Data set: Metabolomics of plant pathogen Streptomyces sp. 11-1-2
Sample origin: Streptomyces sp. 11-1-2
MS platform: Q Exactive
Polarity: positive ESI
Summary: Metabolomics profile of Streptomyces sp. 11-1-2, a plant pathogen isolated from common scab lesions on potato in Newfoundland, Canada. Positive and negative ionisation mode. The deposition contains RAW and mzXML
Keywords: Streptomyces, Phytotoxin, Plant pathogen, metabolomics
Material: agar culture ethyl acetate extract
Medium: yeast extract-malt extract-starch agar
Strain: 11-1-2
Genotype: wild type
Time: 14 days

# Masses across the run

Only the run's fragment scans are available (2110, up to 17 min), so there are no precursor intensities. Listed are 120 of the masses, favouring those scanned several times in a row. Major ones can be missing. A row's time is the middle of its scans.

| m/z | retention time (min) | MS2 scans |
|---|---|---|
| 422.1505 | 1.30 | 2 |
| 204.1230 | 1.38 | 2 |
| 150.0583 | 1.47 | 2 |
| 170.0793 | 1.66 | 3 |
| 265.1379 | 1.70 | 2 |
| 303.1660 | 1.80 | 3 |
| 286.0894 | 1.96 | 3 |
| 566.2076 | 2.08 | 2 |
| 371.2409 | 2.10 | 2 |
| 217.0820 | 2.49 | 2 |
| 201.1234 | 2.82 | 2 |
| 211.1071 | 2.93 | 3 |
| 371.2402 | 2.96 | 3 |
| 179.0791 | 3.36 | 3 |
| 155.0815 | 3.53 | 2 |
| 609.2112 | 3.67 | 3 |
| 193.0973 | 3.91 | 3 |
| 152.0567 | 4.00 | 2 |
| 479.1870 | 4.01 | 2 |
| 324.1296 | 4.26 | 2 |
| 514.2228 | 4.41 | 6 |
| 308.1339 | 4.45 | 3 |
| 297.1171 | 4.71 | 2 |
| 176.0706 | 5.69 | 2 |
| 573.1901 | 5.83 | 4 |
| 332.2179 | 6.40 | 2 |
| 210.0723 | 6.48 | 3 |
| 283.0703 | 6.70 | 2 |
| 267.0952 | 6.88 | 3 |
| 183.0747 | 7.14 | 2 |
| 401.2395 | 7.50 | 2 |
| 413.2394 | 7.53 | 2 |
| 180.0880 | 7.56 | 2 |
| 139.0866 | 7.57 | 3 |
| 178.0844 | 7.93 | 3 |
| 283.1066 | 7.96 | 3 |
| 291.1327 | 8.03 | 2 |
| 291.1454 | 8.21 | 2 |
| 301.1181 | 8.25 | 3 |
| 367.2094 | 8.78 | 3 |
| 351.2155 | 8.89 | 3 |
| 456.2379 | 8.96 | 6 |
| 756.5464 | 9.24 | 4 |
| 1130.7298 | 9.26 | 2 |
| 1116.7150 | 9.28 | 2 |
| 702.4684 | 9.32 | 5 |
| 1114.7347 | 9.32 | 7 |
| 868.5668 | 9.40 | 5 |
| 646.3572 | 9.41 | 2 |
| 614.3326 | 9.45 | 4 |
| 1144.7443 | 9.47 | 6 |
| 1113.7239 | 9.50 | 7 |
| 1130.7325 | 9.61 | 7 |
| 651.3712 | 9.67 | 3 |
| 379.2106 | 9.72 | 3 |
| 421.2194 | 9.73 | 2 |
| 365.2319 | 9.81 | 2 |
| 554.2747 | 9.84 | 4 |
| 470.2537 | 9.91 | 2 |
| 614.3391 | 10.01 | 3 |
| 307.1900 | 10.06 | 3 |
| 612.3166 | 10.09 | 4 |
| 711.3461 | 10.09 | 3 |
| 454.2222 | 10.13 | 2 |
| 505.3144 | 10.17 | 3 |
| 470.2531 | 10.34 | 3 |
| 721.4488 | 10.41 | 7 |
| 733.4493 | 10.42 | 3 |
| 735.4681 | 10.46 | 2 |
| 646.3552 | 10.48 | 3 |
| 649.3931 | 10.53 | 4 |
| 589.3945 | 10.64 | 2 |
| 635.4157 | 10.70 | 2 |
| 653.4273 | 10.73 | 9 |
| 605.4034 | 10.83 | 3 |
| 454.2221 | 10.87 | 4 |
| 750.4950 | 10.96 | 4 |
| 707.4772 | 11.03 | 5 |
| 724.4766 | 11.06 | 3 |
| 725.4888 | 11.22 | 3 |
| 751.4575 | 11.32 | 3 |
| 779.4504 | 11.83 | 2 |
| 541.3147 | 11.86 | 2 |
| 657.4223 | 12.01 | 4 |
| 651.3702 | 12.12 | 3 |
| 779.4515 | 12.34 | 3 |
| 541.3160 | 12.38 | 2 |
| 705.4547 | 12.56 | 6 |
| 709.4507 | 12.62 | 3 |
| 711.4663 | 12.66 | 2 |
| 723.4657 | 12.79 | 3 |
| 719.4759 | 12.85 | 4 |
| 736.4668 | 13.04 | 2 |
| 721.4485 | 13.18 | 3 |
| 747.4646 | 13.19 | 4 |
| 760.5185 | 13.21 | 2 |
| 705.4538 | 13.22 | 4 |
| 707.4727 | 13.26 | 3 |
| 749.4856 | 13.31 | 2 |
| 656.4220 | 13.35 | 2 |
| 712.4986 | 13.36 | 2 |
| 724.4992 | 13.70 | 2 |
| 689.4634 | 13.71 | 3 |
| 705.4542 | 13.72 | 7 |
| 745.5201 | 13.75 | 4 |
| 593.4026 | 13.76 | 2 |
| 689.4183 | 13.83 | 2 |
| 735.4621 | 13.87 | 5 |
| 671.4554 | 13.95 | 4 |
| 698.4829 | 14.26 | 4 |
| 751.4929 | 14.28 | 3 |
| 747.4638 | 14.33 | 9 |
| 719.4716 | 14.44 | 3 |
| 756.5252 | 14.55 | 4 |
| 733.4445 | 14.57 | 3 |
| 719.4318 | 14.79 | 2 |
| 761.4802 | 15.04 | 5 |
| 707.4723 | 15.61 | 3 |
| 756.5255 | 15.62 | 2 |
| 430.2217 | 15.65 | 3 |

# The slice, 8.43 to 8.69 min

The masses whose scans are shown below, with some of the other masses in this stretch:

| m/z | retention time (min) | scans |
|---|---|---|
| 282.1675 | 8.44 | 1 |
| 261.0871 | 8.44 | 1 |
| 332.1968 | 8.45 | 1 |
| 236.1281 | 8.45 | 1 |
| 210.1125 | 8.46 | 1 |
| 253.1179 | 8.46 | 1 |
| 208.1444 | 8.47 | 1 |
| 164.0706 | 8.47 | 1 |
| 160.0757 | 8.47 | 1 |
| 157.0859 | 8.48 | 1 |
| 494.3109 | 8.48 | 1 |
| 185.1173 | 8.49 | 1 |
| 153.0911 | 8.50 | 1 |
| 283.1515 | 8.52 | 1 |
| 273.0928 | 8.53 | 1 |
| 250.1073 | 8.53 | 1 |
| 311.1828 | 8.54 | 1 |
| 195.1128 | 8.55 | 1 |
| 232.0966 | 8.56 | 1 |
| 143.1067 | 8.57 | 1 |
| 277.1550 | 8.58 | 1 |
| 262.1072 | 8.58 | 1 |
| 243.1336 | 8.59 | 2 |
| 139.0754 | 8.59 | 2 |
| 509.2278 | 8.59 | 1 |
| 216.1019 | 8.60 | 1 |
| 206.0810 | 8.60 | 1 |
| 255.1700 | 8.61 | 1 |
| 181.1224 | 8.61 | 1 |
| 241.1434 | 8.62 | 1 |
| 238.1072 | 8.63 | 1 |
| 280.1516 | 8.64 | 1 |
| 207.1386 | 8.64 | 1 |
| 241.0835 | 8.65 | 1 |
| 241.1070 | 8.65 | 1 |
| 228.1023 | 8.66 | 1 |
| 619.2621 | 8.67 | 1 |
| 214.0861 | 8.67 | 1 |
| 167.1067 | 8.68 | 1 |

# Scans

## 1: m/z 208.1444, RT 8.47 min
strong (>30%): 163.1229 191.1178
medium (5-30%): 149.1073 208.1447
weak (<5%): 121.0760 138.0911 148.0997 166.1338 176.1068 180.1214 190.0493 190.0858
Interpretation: Composition C11H18N3O+; not identified further. Confidence 0.99.
Peak formulas, by exact mass: 149.1073 = C9H13N2+; 163.1229 = C10H15N2+; 191.1178 = C11H15N2O+; 208.1447 = precursor

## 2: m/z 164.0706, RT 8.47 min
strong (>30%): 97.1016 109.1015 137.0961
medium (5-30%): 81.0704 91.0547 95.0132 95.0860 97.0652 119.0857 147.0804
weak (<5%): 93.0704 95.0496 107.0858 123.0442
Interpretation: Tentative composition C9H10NO2+. This scan alone may not settle the call. Some main peaks are unassigned, so the spectrum may be mixed.

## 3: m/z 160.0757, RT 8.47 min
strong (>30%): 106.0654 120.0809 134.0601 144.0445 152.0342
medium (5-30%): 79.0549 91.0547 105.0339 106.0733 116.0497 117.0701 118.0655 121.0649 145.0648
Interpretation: Composition C10H10NO+; not identified further. Confidence 0.95.
Peak formulas, by exact mass: 79.0549 = C6H7+; 91.0547 = C7H7+; 105.0339 = C7H5O+; 106.0654 = C7H8N+; 116.0497 = C8H6N+; 117.0701 = C9H9+; 118.0655 = C8H8N+; 121.0649 = C8H9O+; 134.0601 = C8H8NO+; 144.0445 = C9H6NO+

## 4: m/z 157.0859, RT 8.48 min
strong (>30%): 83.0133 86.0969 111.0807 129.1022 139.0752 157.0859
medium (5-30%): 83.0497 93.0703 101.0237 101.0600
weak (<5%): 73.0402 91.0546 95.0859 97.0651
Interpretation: Precursor loses H2O to 139.0752, CH2O2 to 111.0807, C4H8 to 101.0237, CH2O2 + H2O to 93.0703. Small ions: 111.0807 C7H11O+, 101.0600 C5H9O2+, 101.0237 C4H5O3+, 93.0703 C7H9+, 83.0497 C5H7O+, 83.0133 C4H3O2+.

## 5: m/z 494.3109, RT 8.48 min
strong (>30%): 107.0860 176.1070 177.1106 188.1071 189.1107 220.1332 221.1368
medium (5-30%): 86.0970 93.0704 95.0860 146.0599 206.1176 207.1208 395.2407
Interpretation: Small ions: 146.0599 C9H8NO+, 107.0860 C8H11+, 95.0860 C7H11+, 93.0704 C7H9+, 86.0970 C5H12N+.

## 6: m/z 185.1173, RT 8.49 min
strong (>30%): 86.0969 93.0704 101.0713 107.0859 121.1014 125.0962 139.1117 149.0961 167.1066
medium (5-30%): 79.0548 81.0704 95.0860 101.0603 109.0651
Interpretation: Precursor loses H2O to 167.1066, 2 H2O to 149.0961, CH2O2 to 139.1117, CH2O2 + H2O to 121.1014. Small ions: 139.1117 C9H15O+, 125.0962 C8H13O+, 121.1014 C9H13+, 109.0651 C7H9O+, 107.0859 C8H11+, 101.0603 C5H9O2+, 95.0860 C7H11+, 93.0704 C7H9+, 81.0704 C6H9+, 79.0548 C6H7+.

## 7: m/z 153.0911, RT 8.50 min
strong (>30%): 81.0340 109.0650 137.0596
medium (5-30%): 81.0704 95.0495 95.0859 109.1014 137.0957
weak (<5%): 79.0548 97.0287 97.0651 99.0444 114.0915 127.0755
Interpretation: Composition C9H13O2+; not identified further. Confidence 0.98.
Peak formulas, by exact mass: 81.0340 = C5H5O+; 81.0704 = C6H9+; 95.0495 = C6H7O+; 95.0859 = C7H11+; 99.0444 = C5H7O2+; 109.0650 = C7H9O+; 109.1014 = C8H13+; 127.0755 = C7H11O2+; 137.0596 = C8H9O2+

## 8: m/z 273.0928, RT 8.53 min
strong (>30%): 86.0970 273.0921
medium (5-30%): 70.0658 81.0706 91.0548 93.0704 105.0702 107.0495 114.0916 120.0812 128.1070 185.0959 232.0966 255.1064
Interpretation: Small ions: 107.0495 C7H7O+, 105.0702 C8H9+, 93.0704 C7H9+, 91.0548 C7H7+, 86.0970 C5H12N+.

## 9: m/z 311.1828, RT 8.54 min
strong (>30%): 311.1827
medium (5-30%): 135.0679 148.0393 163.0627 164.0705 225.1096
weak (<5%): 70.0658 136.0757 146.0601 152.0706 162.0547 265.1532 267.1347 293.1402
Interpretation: Small ions: 136.0757 C8H10NO+.

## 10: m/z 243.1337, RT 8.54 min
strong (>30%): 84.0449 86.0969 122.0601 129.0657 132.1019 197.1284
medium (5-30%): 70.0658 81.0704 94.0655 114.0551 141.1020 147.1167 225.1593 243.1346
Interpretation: Composition C11H19N2O4+; not identified further. Confidence 0.99.
Peak formulas, by exact mass: 70.0658 = C4H8N+; 81.0704 = C6H9+; 84.0449 = C4H6NO+; 86.0969 = C5H12N+; 94.0655 = C6H8N+; 114.0551 = C5H8NO2+; 122.0601 = C7H8NO+; 129.0657 = C5H9N2O2+; 132.1019 = C6H14NO2+; 141.1020 = C7H13N2O+; 197.1284 = C10H17N2O2+; 243.1346 = precursor

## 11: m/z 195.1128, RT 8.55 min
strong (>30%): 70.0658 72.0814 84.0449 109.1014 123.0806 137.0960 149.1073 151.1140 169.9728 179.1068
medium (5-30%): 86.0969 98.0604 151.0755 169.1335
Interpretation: Tentative composition C10H15N2O2+. Confidence 0.65.
Peak formulas, by exact mass: 70.0658 = C4H8N+; 72.0814 = C4H10N+; 84.0449 = C4H6NO+; 86.0969 = C5H12N+; 98.0604 = C5H8NO+; 109.1014 = C8H13+; 123.0806 = C8H11O+; 137.0960 = C9H13O+; 149.1073 = C9H13N2+; 151.0755 = C9H11O2+

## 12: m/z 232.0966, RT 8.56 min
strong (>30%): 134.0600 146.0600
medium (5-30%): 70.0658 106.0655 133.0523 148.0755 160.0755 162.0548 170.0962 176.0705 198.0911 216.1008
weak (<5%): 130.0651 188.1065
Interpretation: Tentative composition C13H14NO3+. Another ion of the same compound would help confirm this. Confidence 0.88.
Peak formulas, by exact mass: 70.0658 = C4H8N+; 106.0655 = C7H8N+; 130.0651 = C9H8N+; 134.0600 = C8H8NO+; 146.0600 = C9H8NO+; 148.0755 = C9H10NO+; 160.0755 = C10H10NO+; 162.0548 = C9H8NO2+; 170.0962 = C12H12N+; 176.0705 = C10H10NO2+; 188.1065 = C12H14NO+

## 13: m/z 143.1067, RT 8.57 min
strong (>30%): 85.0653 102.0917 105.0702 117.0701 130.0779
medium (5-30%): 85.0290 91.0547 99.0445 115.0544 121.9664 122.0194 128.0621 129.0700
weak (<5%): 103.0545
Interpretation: Composition C8H15O2+; not identified further. Some main peaks are unassigned, so the spectrum may be mixed.

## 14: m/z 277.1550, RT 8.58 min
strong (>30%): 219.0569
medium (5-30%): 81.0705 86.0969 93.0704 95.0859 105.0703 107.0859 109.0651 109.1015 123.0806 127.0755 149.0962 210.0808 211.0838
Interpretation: Small ions: 149.0962 C10H13O+, 127.0755 C7H11O2+, 123.0806 C8H11O+, 109.1015 C8H13+, 109.0651 C7H9O+, 107.0859 C8H11+, 105.0703 C8H9+, 95.0859 C7H11+, 93.0704 C7H9+, 86.0969 C5H12N+, 81.0705 C6H9+.

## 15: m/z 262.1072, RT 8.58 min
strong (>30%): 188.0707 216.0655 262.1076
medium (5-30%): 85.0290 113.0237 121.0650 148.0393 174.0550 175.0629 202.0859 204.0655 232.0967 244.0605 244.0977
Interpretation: Composition C14H16NO4+; not identified further. Confidence 0.99.
Peak formulas, by exact mass: 85.0290 = C4H5O2+; 113.0237 = C5H5O3+; 121.0650 = C8H9O+; 148.0393 = C8H6NO2+; 174.0550 = C10H8NO2+; 175.0629 = C10H9NO2+•; 188.0707 = C11H10NO2+; 202.0859 = C12H12NO2+; 204.0655 = C11H10NO3+; 216.0655 = C12H10NO3+; 232.0967 = C13H14NO3+; 244.0977 = C14H14NO3+; 262.1076 = precursor

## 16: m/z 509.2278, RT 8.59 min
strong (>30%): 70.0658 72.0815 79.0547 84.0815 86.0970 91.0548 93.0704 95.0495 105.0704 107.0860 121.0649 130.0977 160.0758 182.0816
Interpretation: Small ions: 130.0977 C5H12N3O+, 121.0649 C8H9O+, 107.0860 C8H11+, 105.0704 C8H9+, 95.0495 C6H7O+, 93.0704 C7H9+, 91.0548 C7H7+, 86.0970 C5H12N+, 79.0547 C6H7+.

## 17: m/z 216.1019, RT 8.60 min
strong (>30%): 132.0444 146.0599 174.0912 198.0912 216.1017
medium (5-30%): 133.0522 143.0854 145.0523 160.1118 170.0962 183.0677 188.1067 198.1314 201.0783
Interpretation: Composition C13H14NO2+; not identified further. Confidence 0.99.
Peak formulas, by exact mass: 132.0444 = C8H6NO+; 133.0522 = C8H7NO+•; 143.0854 = C11H11+; 145.0523 = C9H7NO+•; 146.0599 = C9H8NO+; 160.1118 = C11H14N+; 170.0962 = C12H12N+; 174.0912 = C11H12NO+; 183.0677 = C12H9NO+•; 188.1067 = C12H14NO+; 198.0912 = C13H12NO+; 201.0783 = C12H11NO2+•; 216.1017 = precursor

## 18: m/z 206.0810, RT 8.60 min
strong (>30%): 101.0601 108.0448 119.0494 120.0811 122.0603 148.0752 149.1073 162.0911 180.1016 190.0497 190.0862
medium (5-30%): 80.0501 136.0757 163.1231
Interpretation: Tentative composition C11H12NO3+. Confidence 0.86.
Peak formulas, by exact mass: 80.0501 = C5H6N+; 101.0601 = C5H9O2+; 108.0448 = C6H6NO+; 119.0494 = C8H7O+; 120.0811 = C8H10N+; 122.0603 = C7H8NO+; 136.0757 = C8H10NO+; 148.0752 = C9H10NO+; 162.0911 = C10H12NO+; 190.0497 = C10H8NO3+

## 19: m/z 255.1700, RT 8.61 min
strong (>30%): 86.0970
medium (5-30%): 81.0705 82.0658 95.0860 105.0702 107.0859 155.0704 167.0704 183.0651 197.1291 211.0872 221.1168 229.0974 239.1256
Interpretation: Tentative formulas, best first: C13H23N2O3+ 0.23. Small ions: 167.0704 C9H11O3+, 155.0704 C8H11O3+, 107.0859 C8H11+, 105.0702 C8H9+, 95.0860 C7H11+, 86.0970 C5H12N+.

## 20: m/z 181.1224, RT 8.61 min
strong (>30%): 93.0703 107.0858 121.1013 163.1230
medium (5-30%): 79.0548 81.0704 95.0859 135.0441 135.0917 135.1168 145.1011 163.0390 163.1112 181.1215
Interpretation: Likely formula C11H16O2 ([M+H]+, ion C11H17O2+). Confidence 0.78.
Peak formulas, by exact mass: 79.0548 = C6H7+; 81.0704 = C6H9+; 93.0703 = C7H9+; 95.0859 = C7H11+; 107.0858 = C8H11+; 121.1013 = C9H13+; 135.1168 = C10H15+; 145.1011 = C11H13+; 163.1112 = C11H15O+; 181.1215 = precursor

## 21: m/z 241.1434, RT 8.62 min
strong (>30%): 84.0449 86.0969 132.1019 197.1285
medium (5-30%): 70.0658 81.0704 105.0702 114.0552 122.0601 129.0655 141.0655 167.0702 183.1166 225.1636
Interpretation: Small ions: 132.1019 C6H14NO2+, 105.0702 C8H9+, 86.0969 C5H12N+, 81.0704 C6H9+.

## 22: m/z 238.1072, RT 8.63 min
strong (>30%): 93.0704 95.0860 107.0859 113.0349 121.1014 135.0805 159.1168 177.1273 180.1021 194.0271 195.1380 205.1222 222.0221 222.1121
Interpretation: Likely formula C12H15NO4 ([M+H]+, ion C12H16NO4+). Confidence 0.75.
Peak formulas, by exact mass: 93.0704 = C7H9+; 95.0860 = C7H11+; 107.0859 = C8H11+; 121.1014 = C9H13+; 135.0805 = C9H11O+; 180.1021 = C10H14NO2+

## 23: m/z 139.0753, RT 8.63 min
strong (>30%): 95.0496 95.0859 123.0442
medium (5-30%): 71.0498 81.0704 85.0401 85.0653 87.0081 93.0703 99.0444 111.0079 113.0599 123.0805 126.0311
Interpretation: Likely formula C8H10O2 ([M+H]+, ion C8H11O2+). Confidence 0.75.
Peak formulas, by exact mass: 71.0498 = C4H7O+; 81.0704 = C6H9+; 85.0653 = C5H9O+; 93.0703 = C7H9+; 95.0496 = C6H7O+; 95.0859 = C7H11+; 99.0444 = C5H7O2+; 113.0599 = C6H9O2+; 123.0442 = C7H7O2+

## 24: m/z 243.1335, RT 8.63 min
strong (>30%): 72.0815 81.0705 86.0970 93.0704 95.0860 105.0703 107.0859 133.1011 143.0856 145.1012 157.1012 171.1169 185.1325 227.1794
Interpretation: Composition C11H19N2O4+; not identified further. This scan alone may not settle the call. Confidence 0.96.
Peak formulas, by exact mass: 72.0815 = C4H10N+; 81.0705 = C6H9+; 86.0970 = C5H12N+; 93.0704 = C7H9+; 95.0860 = C7H11+; 105.0703 = C8H9+; 107.0859 = C8H11+; 133.1011 = C10H13+

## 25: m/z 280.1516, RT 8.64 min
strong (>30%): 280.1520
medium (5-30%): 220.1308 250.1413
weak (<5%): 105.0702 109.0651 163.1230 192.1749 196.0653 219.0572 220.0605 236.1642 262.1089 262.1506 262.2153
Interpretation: Precursor loses CH2O to 250.1413, C2H4O2 to 220.1308. Small ions: 163.1230 C10H15N2+, 109.0651 C7H9O+.

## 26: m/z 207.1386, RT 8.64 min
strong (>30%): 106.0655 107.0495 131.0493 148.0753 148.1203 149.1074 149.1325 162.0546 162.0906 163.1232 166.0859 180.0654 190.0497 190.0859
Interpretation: Small ions: 163.1232 C10H15N2+, 149.1325 C11H17+, 149.1074 C9H13N2+, 107.0495 C7H7O+.

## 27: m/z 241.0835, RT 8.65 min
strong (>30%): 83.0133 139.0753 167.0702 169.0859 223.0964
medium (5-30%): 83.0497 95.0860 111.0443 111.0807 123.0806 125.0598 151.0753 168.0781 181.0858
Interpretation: Tentative formulas, best first: C13H14NaO3+ 0.12. Small ions: 125.0598 C7H9O2+, 123.0806 C8H11O+, 111.0807 C7H11O+, 111.0443 C6H7O2+, 95.0860 C7H11+, 83.0497 C5H7O+, 83.0133 C4H3O2+.

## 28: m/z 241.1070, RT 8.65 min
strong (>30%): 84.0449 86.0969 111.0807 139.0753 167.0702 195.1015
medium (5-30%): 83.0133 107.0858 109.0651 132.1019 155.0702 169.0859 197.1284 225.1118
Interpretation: Precursor loses CH2O2 to 195.1015, C5H8O4 to 109.0651. Small ions: 155.0702 C8H11O3+, 132.1019 C6H14NO2+, 111.0807 C7H11O+, 109.0651 C7H9O+, 107.0858 C8H11+, 86.0969 C5H12N+, 84.0449 C4H6NO+, 83.0133 C4H3O2+.

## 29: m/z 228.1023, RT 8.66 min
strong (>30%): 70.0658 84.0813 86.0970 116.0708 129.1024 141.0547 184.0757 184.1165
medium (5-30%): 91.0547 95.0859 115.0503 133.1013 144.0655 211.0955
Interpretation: Small ions: 133.1013 C10H13+, 95.0859 C7H11+, 91.0547 C7H7+, 86.0970 C5H12N+.

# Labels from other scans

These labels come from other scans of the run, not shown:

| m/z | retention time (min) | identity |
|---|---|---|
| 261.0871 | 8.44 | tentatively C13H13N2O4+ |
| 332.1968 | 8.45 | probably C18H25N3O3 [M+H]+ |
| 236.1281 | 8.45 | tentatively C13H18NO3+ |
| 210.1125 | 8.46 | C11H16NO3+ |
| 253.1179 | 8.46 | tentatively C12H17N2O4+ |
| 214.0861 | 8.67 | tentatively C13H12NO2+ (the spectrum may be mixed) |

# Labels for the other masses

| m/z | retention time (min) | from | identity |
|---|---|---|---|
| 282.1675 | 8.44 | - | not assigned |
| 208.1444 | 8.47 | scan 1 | C11H18N3O+ |
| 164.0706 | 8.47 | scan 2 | tentatively C9H10NO2+ (the spectrum may be mixed) |
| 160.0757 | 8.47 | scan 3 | C10H10NO+ |
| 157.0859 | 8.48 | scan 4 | not assigned |
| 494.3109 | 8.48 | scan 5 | not assigned |
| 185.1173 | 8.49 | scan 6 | not assigned |
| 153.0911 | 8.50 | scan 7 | C9H13O2+ |
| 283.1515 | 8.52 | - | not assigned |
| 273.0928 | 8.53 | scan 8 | not assigned |
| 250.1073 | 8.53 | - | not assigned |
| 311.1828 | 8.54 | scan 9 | not assigned |
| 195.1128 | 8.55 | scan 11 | tentatively C10H15N2O2+ |
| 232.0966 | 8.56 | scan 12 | tentatively C13H14NO3+ |
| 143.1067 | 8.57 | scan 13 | probably C8H15O2+ (the spectrum may be mixed) |
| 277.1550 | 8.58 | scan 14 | not assigned |
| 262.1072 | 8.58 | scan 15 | C14H16NO4+ |
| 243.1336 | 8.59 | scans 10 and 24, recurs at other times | C11H19N2O4+ (perhaps background, or a peak's tail) |
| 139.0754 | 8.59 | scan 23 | probably C8H10O2 [M+H]+ |
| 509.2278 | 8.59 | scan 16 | not assigned |
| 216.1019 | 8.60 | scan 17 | C13H14NO2+ |
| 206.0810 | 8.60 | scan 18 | tentatively C11H12NO3+ |
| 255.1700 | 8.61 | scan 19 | not assigned |
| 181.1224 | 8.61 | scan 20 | probably C11H16O2 [M+H]+ |
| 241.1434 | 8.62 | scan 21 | not assigned |
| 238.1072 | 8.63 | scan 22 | probably C12H15NO4 [M+H]+ |
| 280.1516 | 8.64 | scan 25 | not assigned |
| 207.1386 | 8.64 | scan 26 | not assigned |
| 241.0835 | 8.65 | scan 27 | not assigned |
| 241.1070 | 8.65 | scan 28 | not assigned |
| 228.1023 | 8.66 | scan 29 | not assigned |
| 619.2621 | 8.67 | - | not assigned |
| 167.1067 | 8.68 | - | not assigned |